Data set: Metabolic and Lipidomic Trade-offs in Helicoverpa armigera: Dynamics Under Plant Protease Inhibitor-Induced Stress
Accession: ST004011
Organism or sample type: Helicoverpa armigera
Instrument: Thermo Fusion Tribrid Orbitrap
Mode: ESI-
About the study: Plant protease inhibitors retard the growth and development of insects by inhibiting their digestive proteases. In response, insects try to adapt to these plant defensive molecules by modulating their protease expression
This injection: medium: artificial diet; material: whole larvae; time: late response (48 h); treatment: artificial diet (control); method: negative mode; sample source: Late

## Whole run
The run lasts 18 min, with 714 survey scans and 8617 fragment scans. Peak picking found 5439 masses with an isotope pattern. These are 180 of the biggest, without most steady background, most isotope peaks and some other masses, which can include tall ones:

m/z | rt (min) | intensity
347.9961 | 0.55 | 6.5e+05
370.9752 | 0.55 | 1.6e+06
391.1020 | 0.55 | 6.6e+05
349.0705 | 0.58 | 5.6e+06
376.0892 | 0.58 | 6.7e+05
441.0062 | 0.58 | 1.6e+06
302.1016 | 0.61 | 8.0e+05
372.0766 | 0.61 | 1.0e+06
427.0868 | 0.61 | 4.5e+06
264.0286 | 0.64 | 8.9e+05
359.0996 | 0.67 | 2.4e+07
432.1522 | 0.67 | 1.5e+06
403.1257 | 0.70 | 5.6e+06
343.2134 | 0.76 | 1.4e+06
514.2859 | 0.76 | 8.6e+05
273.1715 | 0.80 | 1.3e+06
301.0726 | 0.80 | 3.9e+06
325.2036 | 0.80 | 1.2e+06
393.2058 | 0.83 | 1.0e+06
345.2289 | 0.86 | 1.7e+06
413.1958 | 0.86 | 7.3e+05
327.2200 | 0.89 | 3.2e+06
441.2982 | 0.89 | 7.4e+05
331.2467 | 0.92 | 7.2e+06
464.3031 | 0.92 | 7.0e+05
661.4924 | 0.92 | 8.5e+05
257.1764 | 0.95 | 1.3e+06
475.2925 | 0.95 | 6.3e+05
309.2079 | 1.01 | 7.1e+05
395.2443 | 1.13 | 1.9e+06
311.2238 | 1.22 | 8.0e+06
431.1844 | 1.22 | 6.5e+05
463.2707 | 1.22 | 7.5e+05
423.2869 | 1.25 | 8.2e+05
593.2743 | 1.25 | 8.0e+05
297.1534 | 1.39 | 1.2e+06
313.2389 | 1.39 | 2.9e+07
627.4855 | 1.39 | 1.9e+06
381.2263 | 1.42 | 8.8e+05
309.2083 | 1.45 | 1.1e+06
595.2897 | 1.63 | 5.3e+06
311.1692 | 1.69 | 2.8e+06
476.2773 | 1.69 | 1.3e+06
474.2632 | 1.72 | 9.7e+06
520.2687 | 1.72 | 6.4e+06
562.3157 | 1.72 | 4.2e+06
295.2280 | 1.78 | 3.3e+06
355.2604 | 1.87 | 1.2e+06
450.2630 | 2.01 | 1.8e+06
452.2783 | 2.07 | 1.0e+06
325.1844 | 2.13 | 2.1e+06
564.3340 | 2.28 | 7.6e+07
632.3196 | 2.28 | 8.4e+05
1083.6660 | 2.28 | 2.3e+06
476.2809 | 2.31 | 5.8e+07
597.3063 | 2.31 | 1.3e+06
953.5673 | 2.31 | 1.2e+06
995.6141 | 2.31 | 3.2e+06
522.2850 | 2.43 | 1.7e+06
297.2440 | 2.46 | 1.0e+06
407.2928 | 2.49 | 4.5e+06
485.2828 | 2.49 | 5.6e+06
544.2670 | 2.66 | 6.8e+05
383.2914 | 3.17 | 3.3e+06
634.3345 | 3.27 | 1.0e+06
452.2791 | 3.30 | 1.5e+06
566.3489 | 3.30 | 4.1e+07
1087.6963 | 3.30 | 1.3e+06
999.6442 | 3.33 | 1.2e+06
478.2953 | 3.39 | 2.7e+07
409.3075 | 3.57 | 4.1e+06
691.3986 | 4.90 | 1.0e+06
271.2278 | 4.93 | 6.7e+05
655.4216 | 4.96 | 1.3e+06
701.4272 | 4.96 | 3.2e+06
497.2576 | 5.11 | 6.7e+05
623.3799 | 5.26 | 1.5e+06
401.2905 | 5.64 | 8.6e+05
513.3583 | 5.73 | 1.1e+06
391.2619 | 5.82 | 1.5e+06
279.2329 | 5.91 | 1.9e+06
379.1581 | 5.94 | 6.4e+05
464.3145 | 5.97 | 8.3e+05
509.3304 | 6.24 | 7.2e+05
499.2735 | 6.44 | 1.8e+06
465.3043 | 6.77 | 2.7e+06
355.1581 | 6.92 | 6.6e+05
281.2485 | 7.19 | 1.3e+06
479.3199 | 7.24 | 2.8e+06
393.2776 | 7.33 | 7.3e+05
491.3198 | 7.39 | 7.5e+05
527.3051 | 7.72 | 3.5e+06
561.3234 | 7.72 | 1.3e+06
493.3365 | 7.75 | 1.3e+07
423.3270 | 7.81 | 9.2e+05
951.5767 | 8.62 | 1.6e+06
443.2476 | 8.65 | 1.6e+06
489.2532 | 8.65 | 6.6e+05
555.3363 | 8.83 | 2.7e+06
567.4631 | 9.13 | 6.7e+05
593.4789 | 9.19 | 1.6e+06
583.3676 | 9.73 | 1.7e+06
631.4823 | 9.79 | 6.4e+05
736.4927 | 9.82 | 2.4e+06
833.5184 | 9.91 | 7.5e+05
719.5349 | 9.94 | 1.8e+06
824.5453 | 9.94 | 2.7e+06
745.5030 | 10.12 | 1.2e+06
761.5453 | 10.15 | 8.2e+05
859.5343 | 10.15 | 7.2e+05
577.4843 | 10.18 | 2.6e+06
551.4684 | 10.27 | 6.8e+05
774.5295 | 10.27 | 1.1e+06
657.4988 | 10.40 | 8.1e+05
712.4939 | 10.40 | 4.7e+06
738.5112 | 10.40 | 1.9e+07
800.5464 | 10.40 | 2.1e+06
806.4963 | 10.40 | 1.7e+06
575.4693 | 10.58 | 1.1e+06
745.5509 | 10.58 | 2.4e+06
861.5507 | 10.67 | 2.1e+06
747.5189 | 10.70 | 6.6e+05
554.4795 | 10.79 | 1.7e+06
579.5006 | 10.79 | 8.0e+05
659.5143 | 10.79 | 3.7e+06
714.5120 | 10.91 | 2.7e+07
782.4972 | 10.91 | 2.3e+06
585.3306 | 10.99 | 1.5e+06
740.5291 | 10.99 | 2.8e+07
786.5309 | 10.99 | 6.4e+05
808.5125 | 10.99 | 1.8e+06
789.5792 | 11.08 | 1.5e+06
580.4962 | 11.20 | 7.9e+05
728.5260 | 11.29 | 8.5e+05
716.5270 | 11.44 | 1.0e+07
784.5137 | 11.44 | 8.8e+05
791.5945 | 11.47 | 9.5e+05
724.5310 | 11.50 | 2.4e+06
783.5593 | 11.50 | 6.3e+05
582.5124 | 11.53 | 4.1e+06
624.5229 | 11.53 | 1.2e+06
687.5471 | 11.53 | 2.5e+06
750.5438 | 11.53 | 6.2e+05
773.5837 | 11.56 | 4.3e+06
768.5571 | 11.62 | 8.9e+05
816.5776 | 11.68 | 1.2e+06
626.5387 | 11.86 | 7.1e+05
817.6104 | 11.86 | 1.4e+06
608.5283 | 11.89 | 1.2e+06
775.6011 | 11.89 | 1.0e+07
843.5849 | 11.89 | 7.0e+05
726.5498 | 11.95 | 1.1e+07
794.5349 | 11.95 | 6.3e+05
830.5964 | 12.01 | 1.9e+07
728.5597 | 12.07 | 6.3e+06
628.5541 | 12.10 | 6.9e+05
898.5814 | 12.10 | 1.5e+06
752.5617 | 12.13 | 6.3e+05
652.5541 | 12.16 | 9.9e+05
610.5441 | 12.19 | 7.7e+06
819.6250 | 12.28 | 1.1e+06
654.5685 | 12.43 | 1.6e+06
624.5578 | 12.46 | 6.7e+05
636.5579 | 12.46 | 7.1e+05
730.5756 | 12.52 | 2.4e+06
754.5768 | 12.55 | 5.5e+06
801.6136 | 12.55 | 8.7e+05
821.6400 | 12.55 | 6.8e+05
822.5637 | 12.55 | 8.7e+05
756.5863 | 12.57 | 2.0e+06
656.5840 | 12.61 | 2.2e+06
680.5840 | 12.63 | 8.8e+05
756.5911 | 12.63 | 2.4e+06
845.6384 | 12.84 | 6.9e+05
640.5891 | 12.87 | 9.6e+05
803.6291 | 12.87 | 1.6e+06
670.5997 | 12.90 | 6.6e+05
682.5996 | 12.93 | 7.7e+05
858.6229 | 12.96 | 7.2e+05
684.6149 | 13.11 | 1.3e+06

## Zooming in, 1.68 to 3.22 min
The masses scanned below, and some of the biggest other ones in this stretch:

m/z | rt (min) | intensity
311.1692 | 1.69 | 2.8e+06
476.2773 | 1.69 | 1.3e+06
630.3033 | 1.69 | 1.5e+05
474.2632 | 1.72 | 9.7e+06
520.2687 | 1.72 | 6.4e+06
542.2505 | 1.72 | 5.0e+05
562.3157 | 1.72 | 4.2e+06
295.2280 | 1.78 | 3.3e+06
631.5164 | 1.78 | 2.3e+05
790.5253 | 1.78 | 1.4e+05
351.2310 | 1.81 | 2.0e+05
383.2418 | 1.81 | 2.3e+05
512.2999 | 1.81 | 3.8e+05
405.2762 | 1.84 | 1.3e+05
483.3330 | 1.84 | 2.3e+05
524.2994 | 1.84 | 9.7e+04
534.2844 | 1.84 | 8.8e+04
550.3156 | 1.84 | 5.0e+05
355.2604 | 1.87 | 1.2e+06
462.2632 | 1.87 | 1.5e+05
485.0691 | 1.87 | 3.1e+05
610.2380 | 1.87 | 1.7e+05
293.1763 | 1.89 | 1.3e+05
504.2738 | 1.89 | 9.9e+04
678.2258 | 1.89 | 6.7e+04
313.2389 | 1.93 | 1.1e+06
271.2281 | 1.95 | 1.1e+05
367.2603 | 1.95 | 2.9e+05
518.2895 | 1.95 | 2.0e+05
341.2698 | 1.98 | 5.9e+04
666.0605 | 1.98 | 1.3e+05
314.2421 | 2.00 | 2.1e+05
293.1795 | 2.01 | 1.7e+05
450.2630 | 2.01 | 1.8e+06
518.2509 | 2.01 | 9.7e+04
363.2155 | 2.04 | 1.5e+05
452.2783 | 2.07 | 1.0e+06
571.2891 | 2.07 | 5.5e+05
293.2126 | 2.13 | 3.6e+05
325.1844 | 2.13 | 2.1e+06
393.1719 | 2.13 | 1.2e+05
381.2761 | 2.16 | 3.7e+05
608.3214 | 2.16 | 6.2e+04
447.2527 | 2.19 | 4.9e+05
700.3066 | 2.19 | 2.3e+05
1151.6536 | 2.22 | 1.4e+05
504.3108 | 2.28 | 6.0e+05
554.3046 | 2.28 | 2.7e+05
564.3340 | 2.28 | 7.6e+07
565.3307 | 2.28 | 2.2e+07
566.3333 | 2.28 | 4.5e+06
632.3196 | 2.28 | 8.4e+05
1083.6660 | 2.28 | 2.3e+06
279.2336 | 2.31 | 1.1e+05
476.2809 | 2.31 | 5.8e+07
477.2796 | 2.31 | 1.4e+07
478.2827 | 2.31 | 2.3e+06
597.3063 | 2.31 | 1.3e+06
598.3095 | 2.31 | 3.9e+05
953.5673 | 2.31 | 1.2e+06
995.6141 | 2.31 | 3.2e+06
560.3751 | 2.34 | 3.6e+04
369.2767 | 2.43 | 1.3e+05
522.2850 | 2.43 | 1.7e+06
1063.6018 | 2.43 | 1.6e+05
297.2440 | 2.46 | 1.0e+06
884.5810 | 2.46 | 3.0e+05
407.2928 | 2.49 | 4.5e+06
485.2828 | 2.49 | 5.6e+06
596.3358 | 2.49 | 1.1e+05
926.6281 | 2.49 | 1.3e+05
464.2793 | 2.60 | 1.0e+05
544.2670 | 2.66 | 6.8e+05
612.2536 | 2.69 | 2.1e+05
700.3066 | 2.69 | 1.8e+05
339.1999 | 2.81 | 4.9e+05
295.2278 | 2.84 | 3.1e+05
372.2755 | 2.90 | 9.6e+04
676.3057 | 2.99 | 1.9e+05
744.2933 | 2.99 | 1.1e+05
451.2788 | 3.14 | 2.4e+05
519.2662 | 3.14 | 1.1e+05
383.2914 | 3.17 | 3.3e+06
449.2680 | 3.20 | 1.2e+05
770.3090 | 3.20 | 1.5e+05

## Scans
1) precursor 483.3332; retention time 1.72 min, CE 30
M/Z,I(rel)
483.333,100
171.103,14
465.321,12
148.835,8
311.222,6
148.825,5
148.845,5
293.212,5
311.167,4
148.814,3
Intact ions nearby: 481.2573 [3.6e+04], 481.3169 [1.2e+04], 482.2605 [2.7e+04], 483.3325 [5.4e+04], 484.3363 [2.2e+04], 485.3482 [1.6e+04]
Composition C27H47O7-; not identified further. A better scan would help confirm this.

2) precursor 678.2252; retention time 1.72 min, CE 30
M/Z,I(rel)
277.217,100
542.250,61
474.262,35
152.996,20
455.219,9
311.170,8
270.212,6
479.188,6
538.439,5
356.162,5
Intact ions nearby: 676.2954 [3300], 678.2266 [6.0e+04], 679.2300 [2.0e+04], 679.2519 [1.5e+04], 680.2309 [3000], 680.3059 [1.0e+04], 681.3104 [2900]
Candidate ion formulas, none certain: C32H42NO11P2-, score 0.28. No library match.

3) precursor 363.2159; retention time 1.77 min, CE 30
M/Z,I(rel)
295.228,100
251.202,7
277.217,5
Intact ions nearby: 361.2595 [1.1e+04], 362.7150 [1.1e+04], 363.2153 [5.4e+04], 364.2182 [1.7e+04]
Ion formula probably C19H32NaO5-. Another ion of the same compound would help confirm this.
Peaks:
  251.202 = C16H27O2-
  277.217 = C18H29O2- (CH3NaO3 lost)
  295.228 = C18H31O3- (CHNaO2 lost)

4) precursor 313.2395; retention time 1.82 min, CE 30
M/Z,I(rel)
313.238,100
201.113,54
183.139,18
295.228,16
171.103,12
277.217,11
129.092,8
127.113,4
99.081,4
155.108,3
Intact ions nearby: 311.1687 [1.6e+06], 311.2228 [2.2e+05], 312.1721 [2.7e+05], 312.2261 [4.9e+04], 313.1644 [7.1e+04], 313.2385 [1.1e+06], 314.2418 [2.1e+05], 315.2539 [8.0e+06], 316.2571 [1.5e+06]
Likely formula C18H34O4 ([M-H]-, ion C18H33O4-). Likely class: Fatty Acyls.
Peaks:
  99.081 = C6H11O-
  127.113 = C8H15O-
  129.092 = C7H13O2-
  155.108 = C9H15O2-
  171.103 = C9H15O3-
  183.139 = C11H19O2-
  201.113 = C10H17O4-
  277.217 = C18H29O2- (2 H2O lost)
  295.228 = C18H31O3- (H2O lost)
  313.238 = C18H33O4- precursor

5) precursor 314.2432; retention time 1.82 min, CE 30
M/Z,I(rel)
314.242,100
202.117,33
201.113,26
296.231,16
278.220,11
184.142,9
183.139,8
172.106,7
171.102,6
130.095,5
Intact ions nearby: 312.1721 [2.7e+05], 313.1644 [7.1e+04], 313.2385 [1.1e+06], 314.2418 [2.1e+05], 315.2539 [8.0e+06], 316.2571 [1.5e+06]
Composition C18H33O4-; not identified further. The selected precursor is its M+1 isotope peak.

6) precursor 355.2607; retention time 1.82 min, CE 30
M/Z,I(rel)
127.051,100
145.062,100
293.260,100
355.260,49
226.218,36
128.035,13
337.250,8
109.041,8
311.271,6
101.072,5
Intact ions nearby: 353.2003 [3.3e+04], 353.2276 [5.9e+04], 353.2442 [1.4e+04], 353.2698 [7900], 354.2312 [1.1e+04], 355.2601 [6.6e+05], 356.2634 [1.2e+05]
Likely Gln-C14:0, CCCCCCCCCCCCCC(=O)NC(CCC(N)=O)C(=O)O or a close isomer (C19H36N2O4, [M-H]-).
Peaks:
  101.072 = C4H9N2O-
  109.041 = C5H5N2O-
  127.051 = C5H7N2O2-
  128.035 = C5H6NO3-
  145.062 = C5H9N2O3-
  226.218 = C14H28NO-
  293.260 = C18H33N2O- (CH2O3 lost)
  311.271 = C18H35N2O2- (CO2 lost)
  337.250 = C19H33N2O3- (H2O lost)
  355.260 = C19H35N2O4- precursor

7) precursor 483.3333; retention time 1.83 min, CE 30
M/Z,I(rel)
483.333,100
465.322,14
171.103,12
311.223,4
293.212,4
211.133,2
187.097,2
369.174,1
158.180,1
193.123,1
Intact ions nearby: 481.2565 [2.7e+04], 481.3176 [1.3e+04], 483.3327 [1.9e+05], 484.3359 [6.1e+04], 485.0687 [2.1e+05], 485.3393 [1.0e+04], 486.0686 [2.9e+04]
Composition C27H47O7-; not identified further.
Peaks:
  171.103 = C9H15O3-
  187.097 = C9H15O4-
  193.123 = C12H17O2-
  211.133 = C12H19O3-
  293.212 = C18H29O3-
  311.223 = C18H31O4-
  465.322 = C27H45O6- (H2O lost)
  483.333 = C27H47O7- precursor

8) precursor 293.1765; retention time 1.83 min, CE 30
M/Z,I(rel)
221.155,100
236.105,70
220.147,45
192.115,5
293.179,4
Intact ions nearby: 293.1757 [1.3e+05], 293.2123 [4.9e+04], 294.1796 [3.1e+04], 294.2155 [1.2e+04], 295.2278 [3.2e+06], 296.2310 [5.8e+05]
Candidate ion formulas, none certain: C17H25O4-, score 0.82. Top candidate: [M+CH3COO]- of C15H22O2. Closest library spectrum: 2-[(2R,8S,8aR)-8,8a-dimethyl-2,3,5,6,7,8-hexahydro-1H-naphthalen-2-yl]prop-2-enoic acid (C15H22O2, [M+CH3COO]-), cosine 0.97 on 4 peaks; too weak to name it.

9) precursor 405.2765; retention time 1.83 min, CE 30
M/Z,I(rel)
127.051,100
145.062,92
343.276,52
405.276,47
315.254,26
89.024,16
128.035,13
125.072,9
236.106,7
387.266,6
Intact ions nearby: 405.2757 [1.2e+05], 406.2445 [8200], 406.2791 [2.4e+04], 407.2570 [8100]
Probably FA 18:3 amide of glutamine, C23H38N2O4, as [M-H]-.
Peaks:
  89.024 = C3H5O3-
  125.072 = C6H9N2O-
  127.051 = C5H7N2O2-
  128.035 = C5H6NO3-
  145.062 = C5H9N2O3-
  343.276 = C22H35N2O- (CH2O3 lost)
  387.266 = C23H35N2O3- (H2O lost)
  405.276 = C23H37N2O4- precursor

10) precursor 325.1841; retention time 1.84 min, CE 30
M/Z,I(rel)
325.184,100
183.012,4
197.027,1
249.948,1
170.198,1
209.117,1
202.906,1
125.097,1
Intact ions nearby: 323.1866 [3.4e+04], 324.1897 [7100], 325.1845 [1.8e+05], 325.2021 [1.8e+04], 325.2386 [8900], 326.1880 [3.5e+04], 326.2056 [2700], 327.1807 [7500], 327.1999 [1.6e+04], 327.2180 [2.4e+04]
Tentatively Dodecylbenzenesulfonic acid, CCCCCCCCCCCCc1ccc(S(=O)(=O)O)cc1 or a related isomer (C18H30O3S, [M-H]-). Likely class: Benzene and substituted derivatives.
Peaks:
  125.097 = C8H13O-
  183.012 = C8H7O3S-
  197.027 = C9H9O3S-
  209.117 = C12H17O3-
  325.184 = C18H29O3S- precursor

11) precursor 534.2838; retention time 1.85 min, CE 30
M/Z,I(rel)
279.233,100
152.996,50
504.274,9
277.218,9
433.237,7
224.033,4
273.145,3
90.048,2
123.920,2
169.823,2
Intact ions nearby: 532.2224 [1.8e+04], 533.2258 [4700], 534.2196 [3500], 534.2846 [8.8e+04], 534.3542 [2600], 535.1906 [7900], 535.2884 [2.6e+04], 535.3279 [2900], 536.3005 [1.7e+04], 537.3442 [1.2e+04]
Composition C23H46NNaO9P-; not identified further. Another ion of the same compound would help confirm this.
Peaks:
  277.218 = C18H29O2-
  279.233 = C18H31O2-
  433.237 = C21H38O7P-
  504.274 = C22H44NNaO8P- (CH2O lost)

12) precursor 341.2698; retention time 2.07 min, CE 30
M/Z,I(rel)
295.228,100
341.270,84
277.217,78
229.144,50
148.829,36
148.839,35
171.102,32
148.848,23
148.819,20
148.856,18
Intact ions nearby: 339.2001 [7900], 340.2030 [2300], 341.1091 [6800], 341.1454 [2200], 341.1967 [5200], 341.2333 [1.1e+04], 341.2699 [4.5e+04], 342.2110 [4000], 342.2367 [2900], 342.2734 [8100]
Likely formula C20H38O4 ([M-H]-, ion C20H37O4-).
Peaks:
  171.102 = C9H15O3-
  229.144 = C12H21O4-
  277.217 = C18H29O2-
  295.228 = C18H31O3- (C2H6O lost)
  341.270 = C20H37O4- precursor
Ranked candidates for C20H38O4 [M-H]-:
  9-ethoxy-10-hydroxyoctadec-12-enoic acid, CCCCCC=CCC(O)C(CCCCCCCC(=O)O)OCC: 18%
  10-ethoxy-13-hydroxyoctadec-11-enoic acid, CCCCCC(O)C=CC(CCCCCCCCC(=O)O)OCC: 8%
  12-ethoxy-13-hydroxyoctadec-9-enoic acid, CCCCCC(O)C(CC=CCCCCCCCC(=O)O)OCC: 4%
  not listed: 70%

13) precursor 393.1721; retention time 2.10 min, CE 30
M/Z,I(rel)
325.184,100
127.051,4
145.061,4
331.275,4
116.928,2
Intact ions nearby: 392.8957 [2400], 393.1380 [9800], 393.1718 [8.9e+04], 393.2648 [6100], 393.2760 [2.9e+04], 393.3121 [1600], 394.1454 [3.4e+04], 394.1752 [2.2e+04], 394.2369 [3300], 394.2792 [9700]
This mass peaks at the same time as that of scan 10, and together they fit one molecule, C18H30O3S, as [M-H]- there and [M-H+HCOONa]- here. So this ion is probably C19H30NaO5S-.
Peaks:
  325.184 = C18H29O3S- (CHNaO2 lost)

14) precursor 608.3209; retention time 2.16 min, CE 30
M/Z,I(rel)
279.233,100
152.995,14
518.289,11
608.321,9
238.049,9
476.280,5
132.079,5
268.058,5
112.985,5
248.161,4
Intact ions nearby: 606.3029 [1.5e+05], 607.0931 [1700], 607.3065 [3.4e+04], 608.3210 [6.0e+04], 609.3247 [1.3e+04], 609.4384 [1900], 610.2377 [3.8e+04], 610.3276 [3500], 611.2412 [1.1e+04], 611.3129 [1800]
Composition C28H51NO11P-; not identified further. Another ion of the same compound would help confirm this.
Peaks:
  152.995 = C3H6O5P-
  238.049 = C7H13NO6P-
  268.058 = C8H15NO7P-
  279.233 = C18H31O2-
  476.280 = C23H43NO7P-
  518.289 = C25H45NO8P- (C3H6O3 lost)
  608.321 = C28H51NO11P- precursor

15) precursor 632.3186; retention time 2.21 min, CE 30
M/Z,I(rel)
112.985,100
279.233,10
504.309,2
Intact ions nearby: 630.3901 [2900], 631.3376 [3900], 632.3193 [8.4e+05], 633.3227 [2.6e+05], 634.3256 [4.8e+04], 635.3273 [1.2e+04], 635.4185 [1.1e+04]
Composition C28H52NNaO11P-; not identified further. Another ion of the same compound would help confirm this.
Peaks:
  112.985 = C2H2NaO4-
  279.233 = C18H31O2-

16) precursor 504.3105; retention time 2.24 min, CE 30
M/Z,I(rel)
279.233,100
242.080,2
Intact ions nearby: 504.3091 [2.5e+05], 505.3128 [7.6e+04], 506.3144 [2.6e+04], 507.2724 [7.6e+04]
Likely formula C25H48NO7P ([M-H]-, ion C25H47NO7P-). Likely class: Glycerophospholipids.
Peaks:
  279.233 = C18H31O2-
Ranked candidates for C25H48NO7P [M-H]-:
  CCCCCC=CCC=CCCCCCCCC(=O)OCC(O)COP(=O)(O)OCCN(C)C (in silico): 13%
  CCCCCC=CCC=CCCCCCCCC(=O)OC(CO)COP(=O)(O)OCCN(C)C: 13%
  not listed: 74%

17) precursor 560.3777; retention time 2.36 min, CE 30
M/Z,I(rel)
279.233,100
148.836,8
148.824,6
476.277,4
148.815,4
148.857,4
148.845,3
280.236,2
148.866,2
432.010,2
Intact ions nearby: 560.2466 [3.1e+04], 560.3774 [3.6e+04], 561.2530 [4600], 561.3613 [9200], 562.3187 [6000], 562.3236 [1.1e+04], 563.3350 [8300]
Candidate ion formulas, none certain: C29H54NO9-, score 0.08. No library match.

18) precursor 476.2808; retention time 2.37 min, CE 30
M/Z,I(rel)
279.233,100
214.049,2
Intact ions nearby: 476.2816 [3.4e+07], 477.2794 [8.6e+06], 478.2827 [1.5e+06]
Likely formula C23H44NO7P ([M-H]-, ion C23H43NO7P-).
Peaks:
  279.233 = C18H31O2-

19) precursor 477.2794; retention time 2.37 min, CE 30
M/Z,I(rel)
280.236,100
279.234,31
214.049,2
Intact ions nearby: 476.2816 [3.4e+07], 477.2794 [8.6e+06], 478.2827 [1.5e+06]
Composition C23H43NO7P-; not identified further. The selected precursor is its M+1 isotope peak.

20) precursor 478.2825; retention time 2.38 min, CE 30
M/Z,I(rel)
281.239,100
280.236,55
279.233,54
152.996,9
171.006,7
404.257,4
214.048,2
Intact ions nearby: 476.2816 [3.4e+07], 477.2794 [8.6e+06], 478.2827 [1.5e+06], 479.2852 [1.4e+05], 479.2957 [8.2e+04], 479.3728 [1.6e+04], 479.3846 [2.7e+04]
Probably LPE 18:2, C23H44NO7P, as [M-H]-. The selected precursor is its M+2 isotope peak.

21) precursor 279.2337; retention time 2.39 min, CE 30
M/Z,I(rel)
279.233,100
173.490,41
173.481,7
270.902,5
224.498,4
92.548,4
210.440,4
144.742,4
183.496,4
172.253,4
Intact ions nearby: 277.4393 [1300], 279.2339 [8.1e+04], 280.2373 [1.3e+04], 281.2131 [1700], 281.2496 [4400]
Elutes with scan 16, whose fragments include this mass, so it may be a piece broken off in the ion source. From this scan alone: Composition C18H31O2-; not identified further. Possibly formed in the source.

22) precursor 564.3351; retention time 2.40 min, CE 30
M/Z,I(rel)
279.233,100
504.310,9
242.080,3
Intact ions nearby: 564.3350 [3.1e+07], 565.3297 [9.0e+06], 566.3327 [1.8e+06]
Likely formula C26H50NO7P ([M+HCOO]-, ion C27H51NO9P-). Likely class: Glycerophospholipids.
Peaks:
  279.233 = C18H31O2-
  504.310 = C25H47NO7P- (C2H4O2 lost)

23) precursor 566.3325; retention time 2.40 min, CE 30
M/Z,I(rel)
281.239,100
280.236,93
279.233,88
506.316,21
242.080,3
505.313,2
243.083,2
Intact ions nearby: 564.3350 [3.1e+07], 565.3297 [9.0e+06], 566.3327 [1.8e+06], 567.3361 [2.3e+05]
Tentatively the lipid LPC 18:2 (C26H50NO7P, [M+HCOO]-). The selected precursor is its M+2 isotope peak.

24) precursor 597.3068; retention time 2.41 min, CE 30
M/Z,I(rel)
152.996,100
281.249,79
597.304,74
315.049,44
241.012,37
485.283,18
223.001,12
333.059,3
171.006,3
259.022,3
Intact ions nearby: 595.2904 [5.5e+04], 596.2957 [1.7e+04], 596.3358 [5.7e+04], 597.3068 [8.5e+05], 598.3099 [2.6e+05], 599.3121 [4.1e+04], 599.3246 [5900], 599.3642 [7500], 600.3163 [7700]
Lipid: LPI 18:1 (C27H51O12P, [M-H]-). The chain is known only by its carbons and double bonds.
Peaks:
  152.996 = C3H6O5P-
  223.001 = C6H8O7P-
  241.012 = C6H10O8P-
  281.249 = C18H33O2-
  315.049 = C9H16O10P-
  597.304 = C27H50O12P- precursor

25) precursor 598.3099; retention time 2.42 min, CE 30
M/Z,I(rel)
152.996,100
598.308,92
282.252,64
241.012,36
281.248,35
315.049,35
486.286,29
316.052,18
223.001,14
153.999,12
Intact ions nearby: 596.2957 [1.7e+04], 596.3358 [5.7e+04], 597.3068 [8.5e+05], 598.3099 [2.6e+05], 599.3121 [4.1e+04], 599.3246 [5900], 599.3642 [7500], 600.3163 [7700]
Composition C27H50O12P-; not identified further. The selected precursor is its M+1 isotope peak.

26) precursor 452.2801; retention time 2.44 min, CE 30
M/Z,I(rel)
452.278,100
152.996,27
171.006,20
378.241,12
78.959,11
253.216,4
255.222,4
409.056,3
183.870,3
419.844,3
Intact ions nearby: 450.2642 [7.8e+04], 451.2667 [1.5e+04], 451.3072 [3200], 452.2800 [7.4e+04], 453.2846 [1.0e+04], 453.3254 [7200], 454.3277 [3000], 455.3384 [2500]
Composition C21H43NO7P-; not identified further. Likely class: Glycerophospholipids.
Peaks:
  78.959 = O3P-
  152.996 = C3H6O5P-
  171.006 = C3H8O6P-
  253.216 = C16H29O2-
  378.241 = C18H37NO5P- (C3H6O2 lost)
  452.278 = C21H43NO7P- precursor

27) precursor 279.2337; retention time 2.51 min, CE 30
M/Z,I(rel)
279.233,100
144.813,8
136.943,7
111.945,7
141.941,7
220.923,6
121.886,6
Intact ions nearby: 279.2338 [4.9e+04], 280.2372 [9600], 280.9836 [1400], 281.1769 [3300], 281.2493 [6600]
This mass peaks at the same time as that of scan 16, whose fragments include this mass, so it may be a piece formed before the scan. Going by this scan only: Ion formula probably C18H31O2-. Possibly formed in the source.

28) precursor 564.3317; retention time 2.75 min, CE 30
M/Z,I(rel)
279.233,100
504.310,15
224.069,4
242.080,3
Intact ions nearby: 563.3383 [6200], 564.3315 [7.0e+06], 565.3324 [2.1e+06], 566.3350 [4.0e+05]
Likely formula C26H50NO7P ([M+HCOO]-, ion C27H51NO9P-). Likely class: Glycerophospholipids.
Peaks:
  279.233 = C18H31O2-
  504.310 = C25H47NO7P- (C2H4O2 lost)

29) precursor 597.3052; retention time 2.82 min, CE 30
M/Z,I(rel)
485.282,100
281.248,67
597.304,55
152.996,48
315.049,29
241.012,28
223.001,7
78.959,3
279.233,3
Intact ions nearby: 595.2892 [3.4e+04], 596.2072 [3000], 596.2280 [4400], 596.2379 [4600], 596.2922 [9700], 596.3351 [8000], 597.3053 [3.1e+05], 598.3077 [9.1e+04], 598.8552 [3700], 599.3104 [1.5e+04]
Level 3: LPI 18:1 | C27H51O12P | [M-H]-. Double-bond position and branching are not determined.
Peaks:
  152.996 = C3H6O5P-
  223.001 = C6H8O7P-
  241.012 = C6H10O8P-
  281.248 = C18H33O2-
  315.049 = C9H16O10P-
  597.304 = C27H50O12P- precursor

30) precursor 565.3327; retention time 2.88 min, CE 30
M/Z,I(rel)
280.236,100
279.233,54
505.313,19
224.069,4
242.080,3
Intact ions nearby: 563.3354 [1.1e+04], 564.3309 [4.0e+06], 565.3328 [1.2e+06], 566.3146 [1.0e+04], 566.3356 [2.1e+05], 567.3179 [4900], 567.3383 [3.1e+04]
Composition C27H51NO9P-; not identified further. The selected precursor is its M+1 isotope peak.

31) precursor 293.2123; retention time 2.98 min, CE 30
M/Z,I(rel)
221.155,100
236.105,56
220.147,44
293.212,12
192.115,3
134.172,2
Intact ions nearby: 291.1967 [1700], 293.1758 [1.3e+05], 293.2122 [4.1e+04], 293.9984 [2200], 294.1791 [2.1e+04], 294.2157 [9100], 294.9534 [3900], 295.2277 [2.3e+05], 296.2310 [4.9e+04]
Likely formula C18H30O3 ([M-H]-, ion C18H29O3-).
Peaks:
  220.147 = C14H20O2-•
  221.155 = C14H21O2- (C4H8O lost)
  293.212 = C18H29O3- precursor

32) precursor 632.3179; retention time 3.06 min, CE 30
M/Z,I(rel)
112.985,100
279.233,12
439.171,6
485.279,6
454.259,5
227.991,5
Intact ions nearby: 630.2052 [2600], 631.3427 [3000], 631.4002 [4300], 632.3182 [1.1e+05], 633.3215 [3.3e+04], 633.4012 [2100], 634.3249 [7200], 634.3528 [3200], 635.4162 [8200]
This mass peaks at the same time as that of scan 22, and the two masses fit one molecule, C26H50NO7P, as [M+HCOO]- there and [M+HCOO+HCOONa]- here. So this ion is probably C28H52NNaO11P-.
Peaks:
  112.985 = C2H2NaO4-
  279.233 = C18H31O2-
  439.171 = C16H33NaO10P-

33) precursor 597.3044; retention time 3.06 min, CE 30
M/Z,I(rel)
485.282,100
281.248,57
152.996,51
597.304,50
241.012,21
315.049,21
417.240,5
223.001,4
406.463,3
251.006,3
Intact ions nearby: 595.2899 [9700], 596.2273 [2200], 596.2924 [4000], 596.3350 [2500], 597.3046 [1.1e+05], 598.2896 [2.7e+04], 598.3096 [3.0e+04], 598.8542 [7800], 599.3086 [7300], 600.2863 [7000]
Lipid: LPI 18:1 (C27H51O12P, [M-H]-).
Peaks:
  152.996 = C3H6O5P-
  223.001 = C6H8O7P-
  241.012 = C6H10O8P-
  281.248 = C18H33O2-
  315.049 = C9H16O10P-
  417.240 = C21H38O6P-
  597.304 = C27H50O12P- precursor

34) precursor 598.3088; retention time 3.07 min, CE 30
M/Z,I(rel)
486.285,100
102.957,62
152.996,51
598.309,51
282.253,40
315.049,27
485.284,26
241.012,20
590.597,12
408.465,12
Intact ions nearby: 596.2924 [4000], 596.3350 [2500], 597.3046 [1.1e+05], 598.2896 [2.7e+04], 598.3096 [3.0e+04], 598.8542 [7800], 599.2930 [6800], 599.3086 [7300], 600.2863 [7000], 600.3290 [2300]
Composition C27H50O12P-; not identified further. Likely class: Glycerophospholipids. The selected precursor is its M+1 isotope peak. The spectrum may be mixed.

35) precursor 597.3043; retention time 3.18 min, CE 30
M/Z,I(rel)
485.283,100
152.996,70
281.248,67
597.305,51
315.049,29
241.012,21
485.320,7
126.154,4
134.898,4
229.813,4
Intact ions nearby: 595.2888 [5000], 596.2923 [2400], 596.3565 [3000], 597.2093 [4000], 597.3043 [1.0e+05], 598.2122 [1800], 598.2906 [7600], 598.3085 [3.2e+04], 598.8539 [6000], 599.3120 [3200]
lysophosphatidylinositol; LPI 18:1; C27H51O12P; [M-H]-.
Peaks:
  152.996 = C3H6O5P-
  241.012 = C6H10O8P-
  281.248 = C18H33O2-
  597.305 = C27H50O12P- precursor

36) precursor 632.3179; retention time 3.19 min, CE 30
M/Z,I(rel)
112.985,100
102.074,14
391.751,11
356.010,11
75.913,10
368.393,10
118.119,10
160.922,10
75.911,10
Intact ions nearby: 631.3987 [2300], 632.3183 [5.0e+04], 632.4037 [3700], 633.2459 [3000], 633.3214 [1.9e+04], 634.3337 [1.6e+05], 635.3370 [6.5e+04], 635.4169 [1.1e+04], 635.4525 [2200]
This mass peaks at the same time as that of scan 22, and the two masses fit one molecule, C26H50NO7P, as [M+HCOO]- there and [M+HCOO+HCOONa]- here. The ion is then C28H52NNaO11P-.
Peaks:
  112.985 = C2H2NaO4-

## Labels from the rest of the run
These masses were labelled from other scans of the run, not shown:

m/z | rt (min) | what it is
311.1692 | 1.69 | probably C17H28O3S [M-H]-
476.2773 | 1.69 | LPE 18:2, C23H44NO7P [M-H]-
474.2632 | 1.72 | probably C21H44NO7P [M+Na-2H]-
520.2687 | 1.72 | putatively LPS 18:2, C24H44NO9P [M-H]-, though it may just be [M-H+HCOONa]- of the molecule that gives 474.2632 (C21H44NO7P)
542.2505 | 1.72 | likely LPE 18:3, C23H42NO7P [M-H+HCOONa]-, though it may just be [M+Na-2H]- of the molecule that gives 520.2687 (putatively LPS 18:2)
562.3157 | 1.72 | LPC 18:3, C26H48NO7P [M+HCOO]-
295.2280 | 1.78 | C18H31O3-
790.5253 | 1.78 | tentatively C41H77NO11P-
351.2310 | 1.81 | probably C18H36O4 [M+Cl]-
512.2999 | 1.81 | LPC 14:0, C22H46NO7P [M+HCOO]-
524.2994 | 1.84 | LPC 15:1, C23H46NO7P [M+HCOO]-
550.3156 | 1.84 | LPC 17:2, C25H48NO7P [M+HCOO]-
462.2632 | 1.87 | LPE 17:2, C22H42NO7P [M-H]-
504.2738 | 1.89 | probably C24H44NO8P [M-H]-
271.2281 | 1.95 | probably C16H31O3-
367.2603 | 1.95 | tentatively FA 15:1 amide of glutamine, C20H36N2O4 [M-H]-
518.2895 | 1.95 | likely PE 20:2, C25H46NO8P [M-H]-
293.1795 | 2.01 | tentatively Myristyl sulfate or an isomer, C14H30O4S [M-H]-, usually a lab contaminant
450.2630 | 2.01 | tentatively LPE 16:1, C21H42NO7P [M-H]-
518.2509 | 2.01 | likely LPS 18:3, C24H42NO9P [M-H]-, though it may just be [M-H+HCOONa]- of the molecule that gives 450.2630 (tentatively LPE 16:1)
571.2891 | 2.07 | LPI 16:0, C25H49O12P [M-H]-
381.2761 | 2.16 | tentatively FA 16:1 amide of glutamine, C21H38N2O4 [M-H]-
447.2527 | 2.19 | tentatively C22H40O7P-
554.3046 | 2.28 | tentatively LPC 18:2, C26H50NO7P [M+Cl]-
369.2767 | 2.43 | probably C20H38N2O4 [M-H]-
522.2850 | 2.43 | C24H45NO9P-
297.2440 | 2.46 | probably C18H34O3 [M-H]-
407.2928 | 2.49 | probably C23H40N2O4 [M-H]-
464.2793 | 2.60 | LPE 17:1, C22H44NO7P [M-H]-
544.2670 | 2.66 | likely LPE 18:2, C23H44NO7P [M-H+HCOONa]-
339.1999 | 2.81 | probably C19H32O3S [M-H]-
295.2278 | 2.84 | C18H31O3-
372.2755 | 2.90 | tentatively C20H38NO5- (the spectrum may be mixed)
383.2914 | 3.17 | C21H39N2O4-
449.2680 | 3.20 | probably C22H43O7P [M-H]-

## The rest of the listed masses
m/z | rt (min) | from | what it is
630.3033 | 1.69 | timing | probably [M+HCOO+HCOONa]- of the molecule that gives 562.3157 (LPC 18:3)
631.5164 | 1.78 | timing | probably [2M-H]- of the molecule that gives 351.2310 (C18H36O4)
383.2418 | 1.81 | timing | probably [M-H+HCOONa]- of the molecule that gives 351.2310 (C18H36O4)
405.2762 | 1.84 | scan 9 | likely FA 18:3 amide of glutamine, C23H38N2O4 [M-H]-
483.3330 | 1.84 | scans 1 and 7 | probably C27H47O7-
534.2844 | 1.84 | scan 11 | probably C23H46NNaO9P-
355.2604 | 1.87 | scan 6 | likely Gln-C14:0 or an isomer, C19H36N2O4 [M-H]-
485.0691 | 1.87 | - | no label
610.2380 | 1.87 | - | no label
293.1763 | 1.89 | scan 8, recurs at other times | no label (perhaps background, or a peak's tail)
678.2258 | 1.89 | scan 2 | no label
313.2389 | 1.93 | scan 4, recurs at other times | probably C18H34O4 [M-H]- (perhaps background, or a peak's tail)
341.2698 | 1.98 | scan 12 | probably C20H38O4 [M-H]-
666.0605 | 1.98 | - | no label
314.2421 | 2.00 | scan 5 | perhaps an isotope peak of C18H33O4-
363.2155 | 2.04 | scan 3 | tentatively C19H32NaO5-
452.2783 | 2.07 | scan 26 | C21H43NO7P-
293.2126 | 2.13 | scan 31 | probably C18H30O3 [M-H]-
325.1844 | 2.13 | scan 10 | tentatively Dodecylbenzenesulfonic acid or an isomer, C18H30O3S [M-H]-, usually a lab contaminant
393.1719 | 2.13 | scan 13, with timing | probably [M-H+HCOONa]- of the molecule that gives 325.1844 (tentatively Dodecylbenzenesulfonic acid or an isomer), usually a lab contaminant
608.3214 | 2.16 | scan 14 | probably C28H51NO11P-
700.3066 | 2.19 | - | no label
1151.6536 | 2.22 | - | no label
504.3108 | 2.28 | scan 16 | probably C25H48NO7P [M-H]-
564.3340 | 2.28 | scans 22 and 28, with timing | probably [M+HCOO]- of the molecule that gives 554.3046 (tentatively LPC 18:2)
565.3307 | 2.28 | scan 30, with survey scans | probably an isotope peak of 564.3340
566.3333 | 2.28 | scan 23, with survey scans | probably an isotope peak of 564.3340
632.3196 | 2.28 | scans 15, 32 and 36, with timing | probably C28H52NNaO11P-, though it may just be [M+CF3COO]- of the molecule that gives 554.3046 (tentatively LPC 18:2)
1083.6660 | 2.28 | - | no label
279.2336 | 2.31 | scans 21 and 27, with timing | C18H31O2-, probably an in-source fragment of the molecule that gives 476.2809 (C23H44NO7P)
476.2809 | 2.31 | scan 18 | probably C23H44NO7P [M-H]-
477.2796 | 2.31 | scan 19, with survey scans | probably an isotope peak of 476.2809
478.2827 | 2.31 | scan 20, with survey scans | probably an isotope peak of 476.2809
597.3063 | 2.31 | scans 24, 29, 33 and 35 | LPI 18:1, C27H51O12P [M-H]-
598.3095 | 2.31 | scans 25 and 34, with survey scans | probably an isotope peak of 597.3063
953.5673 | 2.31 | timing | probably [2M-H]- of the molecule that gives 476.2809 (C23H44NO7P)
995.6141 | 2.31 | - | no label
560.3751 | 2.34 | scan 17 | no label
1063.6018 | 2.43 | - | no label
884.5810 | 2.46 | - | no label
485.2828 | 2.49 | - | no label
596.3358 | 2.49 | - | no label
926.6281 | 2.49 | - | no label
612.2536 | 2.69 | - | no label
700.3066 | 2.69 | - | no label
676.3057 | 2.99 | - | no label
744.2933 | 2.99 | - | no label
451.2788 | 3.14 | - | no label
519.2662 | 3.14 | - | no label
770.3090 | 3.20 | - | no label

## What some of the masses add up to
- At 1.72 min, 2 masses probably come from one molecule, LPC 18:3 (C26H48NO7P): 562.3157 [M+HCOO]- and 630.3033 [M+HCOO+HCOONa]-.
- At 1.81 min, 3 masses probably come from one molecule, C18H36O4: 351.2310 [M+Cl]-, 383.2418 [M-H+HCOONa]- and 631.5164 [2M-H]-.
- At 2.13 min, 2 masses probably come from one molecule, tentatively Dodecylbenzenesulfonic acid or an isomer (C18H30O3S), usually a lab contaminant: 325.1844 [M-H]- and 393.1719 [M-H+HCOONa]-.
- At 2.28 min, 2 masses probably come from one molecule, tentatively LPC 18:2 (C26H50NO7P): 554.3046 [M+Cl]- and 564.3340 [M+HCOO]-.
- At 2.31 min, 3 masses probably come from one molecule, C23H44NO7P: 476.2809 [M-H]-, 953.5673 [2M-H]- and 279.2336 fragment.